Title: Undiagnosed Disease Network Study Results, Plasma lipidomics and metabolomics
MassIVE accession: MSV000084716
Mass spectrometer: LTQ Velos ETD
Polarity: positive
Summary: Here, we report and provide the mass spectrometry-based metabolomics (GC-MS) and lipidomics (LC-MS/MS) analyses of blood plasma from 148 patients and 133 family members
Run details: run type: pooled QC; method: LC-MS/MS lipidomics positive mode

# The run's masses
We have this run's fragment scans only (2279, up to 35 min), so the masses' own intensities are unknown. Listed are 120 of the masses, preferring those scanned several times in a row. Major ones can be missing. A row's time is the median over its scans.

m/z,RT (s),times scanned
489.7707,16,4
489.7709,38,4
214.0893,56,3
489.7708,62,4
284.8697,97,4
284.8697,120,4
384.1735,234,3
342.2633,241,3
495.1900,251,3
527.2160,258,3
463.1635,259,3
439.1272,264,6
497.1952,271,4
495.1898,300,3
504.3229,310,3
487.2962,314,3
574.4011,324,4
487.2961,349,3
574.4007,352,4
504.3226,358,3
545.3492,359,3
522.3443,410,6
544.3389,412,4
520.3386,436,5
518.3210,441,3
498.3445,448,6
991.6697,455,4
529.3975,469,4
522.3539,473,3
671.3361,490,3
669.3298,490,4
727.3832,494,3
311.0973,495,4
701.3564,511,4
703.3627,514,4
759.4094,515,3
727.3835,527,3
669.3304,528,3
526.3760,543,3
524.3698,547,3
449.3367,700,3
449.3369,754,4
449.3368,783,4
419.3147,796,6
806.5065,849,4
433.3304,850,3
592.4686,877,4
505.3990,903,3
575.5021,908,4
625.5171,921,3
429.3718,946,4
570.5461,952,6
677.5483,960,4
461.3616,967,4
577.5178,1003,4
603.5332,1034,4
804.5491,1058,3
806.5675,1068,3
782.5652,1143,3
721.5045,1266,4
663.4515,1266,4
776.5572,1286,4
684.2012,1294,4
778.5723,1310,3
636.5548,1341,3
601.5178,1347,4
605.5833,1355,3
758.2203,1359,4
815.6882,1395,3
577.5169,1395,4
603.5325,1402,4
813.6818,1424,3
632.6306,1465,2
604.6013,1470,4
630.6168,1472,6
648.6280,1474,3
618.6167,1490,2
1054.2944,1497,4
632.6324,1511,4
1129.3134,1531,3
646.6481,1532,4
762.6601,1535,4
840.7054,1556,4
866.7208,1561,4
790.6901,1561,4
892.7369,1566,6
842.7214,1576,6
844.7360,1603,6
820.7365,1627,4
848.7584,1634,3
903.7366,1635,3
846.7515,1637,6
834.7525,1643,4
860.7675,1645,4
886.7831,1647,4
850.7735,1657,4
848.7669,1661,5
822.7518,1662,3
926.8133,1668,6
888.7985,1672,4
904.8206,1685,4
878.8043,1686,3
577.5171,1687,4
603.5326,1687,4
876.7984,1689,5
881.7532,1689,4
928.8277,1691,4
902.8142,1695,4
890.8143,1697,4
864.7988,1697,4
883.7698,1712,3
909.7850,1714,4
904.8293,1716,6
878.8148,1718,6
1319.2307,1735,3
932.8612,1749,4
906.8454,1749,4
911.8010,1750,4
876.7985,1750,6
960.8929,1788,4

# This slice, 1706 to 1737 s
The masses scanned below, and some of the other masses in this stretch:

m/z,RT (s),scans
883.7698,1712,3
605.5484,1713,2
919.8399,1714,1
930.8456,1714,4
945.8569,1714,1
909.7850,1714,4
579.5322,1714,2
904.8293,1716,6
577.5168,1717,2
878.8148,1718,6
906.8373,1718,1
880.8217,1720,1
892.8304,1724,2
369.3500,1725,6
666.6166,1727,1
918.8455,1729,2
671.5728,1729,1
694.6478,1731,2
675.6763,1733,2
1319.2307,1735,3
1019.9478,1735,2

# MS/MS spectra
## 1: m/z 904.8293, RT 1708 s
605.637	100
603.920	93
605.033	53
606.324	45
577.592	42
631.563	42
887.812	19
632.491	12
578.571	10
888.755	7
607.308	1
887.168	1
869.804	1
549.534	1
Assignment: Ion formula probably C57H110NO6+.

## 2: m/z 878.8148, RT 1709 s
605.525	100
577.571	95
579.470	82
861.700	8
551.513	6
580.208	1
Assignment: Ion formula probably C55H108NO6+. A better scan would help confirm this. Much of the strong signal is not assigned to this ion.

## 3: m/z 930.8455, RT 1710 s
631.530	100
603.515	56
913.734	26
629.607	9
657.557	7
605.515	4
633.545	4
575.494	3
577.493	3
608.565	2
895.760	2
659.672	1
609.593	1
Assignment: Ion formula probably C59H112NO6+.
Annotated peaks:
  m/z 631.530 C40H71O5+
  m/z 629.607 C39H81O5+
  m/z 605.515 C38H69O5+

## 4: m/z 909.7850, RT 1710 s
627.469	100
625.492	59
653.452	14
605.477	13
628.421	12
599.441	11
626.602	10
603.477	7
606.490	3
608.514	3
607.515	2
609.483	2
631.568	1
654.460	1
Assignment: Composition C57H106NaO6+; not identified further. A better scan would help confirm this. Much of the strong signal is not assigned to this ion.

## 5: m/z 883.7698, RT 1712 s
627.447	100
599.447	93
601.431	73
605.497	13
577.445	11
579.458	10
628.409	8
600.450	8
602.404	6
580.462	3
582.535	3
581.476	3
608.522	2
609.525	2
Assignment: Composition C55H104NaO6+; not identified further. A better scan would help confirm this. Much of the strong signal is not assigned to this ion.

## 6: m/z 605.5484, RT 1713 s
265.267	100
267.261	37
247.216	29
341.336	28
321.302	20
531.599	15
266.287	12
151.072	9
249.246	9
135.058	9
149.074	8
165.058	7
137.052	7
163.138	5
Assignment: Ion formula probably C39H73O4+. A better scan would help confirm this. Much of the strong signal is not assigned to this ion.

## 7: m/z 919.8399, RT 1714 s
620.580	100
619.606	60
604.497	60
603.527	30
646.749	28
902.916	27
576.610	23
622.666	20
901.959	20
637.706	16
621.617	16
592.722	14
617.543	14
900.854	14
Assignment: Ion formula probably C57H111N2O6+. Another ion of the same compound would help confirm this.

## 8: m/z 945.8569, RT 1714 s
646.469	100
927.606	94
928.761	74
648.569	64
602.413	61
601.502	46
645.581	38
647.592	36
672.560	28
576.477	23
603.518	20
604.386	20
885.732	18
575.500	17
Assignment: Ion formula probably C59H113N2O6+. Another ion of the same compound would help confirm this. Much of the strong signal is not assigned to this ion.

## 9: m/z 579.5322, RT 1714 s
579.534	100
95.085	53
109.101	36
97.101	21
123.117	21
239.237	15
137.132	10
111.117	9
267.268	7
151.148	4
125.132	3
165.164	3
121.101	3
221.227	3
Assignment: Ion formula probably C37H71O4+.
Annotated peaks:
  m/z 579.534 C37H71O4+ (precursor)
  m/z 267.268 C18H35O+
  m/z 239.237 C16H31O+
  m/z 221.227 C16H29+
  m/z 165.164 C12H21+
  m/z 151.148 C11H19+
  m/z 137.132 C10H17+
  m/z 125.132 C9H17+
  m/z 123.117 C9H15+
  m/z 121.101 C9H13+
  m/z 111.117 C8H15+
  m/z 109.101 C8H13+
  m/z 97.101 C7H13+
  m/z 95.085 C7H11+

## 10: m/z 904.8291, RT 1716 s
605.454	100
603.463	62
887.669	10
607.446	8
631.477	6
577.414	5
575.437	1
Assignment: Ion formula probably C57H110NO6+. A better scan would help confirm this. Much of the strong signal is not assigned to this ion.

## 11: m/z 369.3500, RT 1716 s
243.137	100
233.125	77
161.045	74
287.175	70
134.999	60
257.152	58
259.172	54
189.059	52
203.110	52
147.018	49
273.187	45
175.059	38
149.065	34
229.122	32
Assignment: Composition C27H45+; not identified further. A better scan would help confirm this. Much of the strong signal is not assigned to this ion.

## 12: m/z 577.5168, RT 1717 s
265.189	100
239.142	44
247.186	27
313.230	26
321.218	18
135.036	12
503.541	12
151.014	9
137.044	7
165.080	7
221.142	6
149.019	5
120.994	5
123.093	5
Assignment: Composition C37H69O4+; not identified further. A better scan would help confirm this. Much of the strong signal is not assigned to this ion.

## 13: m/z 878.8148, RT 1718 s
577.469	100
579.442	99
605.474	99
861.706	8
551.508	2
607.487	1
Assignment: Ion formula probably C55H108NO6+. Much of the strong signal is not assigned to this ion.

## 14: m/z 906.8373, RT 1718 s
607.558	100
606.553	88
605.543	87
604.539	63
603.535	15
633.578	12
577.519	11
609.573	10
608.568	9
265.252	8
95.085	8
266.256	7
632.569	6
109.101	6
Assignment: Ion formula probably C57H110NO6+. The selected precursor is its M+2 isotope peak.

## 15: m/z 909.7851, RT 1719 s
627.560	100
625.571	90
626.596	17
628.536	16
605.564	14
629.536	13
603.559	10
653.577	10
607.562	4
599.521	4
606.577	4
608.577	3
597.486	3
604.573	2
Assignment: Composition C57H106NaO6+; not identified further. A better scan would help confirm this.

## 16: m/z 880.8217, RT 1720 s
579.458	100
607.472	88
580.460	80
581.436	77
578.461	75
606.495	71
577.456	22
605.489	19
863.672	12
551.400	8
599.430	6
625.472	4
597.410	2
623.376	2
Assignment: Ion formula probably C55H108NO6+. The selected precursor is its M+2 isotope peak.

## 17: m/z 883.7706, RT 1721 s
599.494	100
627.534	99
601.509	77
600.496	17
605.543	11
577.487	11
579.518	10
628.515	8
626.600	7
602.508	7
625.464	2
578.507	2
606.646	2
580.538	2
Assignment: Ion formula probably C55H104NaO6+. A better scan would help confirm this.

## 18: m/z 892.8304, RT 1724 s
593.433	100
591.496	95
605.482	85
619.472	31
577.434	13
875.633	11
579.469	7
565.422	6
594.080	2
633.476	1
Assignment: Ion formula probably C56H110NO6+. A better scan would help confirm this. Much of the strong signal is not assigned to this ion.

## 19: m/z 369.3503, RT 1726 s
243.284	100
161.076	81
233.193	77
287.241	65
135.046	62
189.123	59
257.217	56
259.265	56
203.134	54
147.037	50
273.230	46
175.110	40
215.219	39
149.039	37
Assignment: Ion formula probably C27H45+. A better scan would help confirm this. Much of the strong signal is not assigned to this ion.

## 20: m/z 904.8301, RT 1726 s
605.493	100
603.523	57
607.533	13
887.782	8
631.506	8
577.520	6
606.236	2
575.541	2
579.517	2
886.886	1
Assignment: Ion formula probably C57H110NO6+. Much of the strong signal is not assigned to this ion.

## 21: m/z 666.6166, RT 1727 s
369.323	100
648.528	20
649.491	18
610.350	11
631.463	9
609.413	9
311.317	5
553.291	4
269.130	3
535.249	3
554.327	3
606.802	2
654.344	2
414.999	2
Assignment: Ion formula probably C45H80NO2+. A better scan would help confirm this. Much of the strong signal is not assigned to this ion.

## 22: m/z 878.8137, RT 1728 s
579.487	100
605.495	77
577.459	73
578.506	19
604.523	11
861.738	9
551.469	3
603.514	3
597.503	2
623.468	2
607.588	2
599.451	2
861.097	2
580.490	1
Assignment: Composition C55H108NO6+; not identified further. A better scan would help confirm this. Much of the strong signal is not assigned to this ion.

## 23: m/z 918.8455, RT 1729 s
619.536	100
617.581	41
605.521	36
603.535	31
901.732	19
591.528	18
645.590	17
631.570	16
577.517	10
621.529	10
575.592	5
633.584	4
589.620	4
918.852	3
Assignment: Composition C58H112NO6+; not identified further.

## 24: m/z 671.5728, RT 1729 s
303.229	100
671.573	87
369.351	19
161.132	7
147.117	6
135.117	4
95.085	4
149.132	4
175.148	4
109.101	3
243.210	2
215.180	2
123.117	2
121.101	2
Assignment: Tentatively the lipid CE 18:2 (C45H76O2, [M+Na]+). Confidence 0.58.
Annotated peaks:
  m/z 671.573 C45H76NaO2+ (precursor)
  m/z 369.351 C27H45+
  m/z 303.229 C18H32NaO2+
  m/z 161.132 C12H17+
  m/z 147.117 C11H15+
  m/z 135.117 C10H15+

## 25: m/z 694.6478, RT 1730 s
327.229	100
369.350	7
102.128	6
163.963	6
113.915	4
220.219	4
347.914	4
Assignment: Ion formula probably C47H84NO2+. A better scan would help confirm this.

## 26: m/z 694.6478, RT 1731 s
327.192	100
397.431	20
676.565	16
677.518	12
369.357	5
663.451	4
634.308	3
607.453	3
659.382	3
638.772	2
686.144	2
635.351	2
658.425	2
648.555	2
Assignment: Ion formula probably C47H84NO2+. Much of the strong signal is not assigned to this ion.

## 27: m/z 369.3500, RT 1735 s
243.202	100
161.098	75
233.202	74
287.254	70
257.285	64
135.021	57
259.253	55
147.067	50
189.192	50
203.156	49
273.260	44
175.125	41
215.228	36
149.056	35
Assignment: Composition C27H45+; not identified further. A better scan would help confirm this. Much of the strong signal is not assigned to this ion.

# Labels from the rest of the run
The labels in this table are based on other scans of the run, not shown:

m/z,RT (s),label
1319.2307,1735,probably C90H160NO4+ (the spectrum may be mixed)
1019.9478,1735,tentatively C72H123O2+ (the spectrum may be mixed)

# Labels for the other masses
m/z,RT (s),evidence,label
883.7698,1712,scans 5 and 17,probably C55H104NaO6+ (the spectrum may be mixed)
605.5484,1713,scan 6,tentatively C39H73O4+ (the spectrum may be mixed)
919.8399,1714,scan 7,tentatively C57H111N2O6+
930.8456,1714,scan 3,tentatively C59H112NO6+
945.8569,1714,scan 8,tentatively C59H113N2O6+ (the spectrum may be mixed)
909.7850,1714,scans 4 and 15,probably C57H106NaO6+ (the spectrum may be mixed)
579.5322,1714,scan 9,tentatively C37H71O4+
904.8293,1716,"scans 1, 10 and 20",tentatively C57H110NO6+
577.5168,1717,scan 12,probably C37H69O4+ (the spectrum may be mixed)
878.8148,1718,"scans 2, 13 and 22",tentatively C55H108NO6+ (the spectrum may be mixed)
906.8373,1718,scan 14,perhaps an isotope peak of C57H110NO6+
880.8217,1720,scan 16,perhaps an isotope peak of C55H108NO6+
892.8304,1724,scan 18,tentatively C56H110NO6+ (the spectrum may be mixed)
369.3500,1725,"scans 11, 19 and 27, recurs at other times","probably C27H45+ (the spectrum may be mixed) (perhaps background, or a peak's tail)"
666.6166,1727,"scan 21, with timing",probably [M+NH4]+ of the molecule that gives 671.5728 (tentatively CE 18:2)
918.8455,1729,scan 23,probably C58H112NO6+
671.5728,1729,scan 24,"tentatively CE 18:2, C45H76O2 [M+Na]+"
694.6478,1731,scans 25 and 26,tentatively C47H84NO2+
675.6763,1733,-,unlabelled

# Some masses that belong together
- At 1729 s, 2 masses probably come from one molecule, tentatively CE 18:2 (C45H76O2): 671.5728 [M+Na]+ and 666.6166 [M+NH4]+.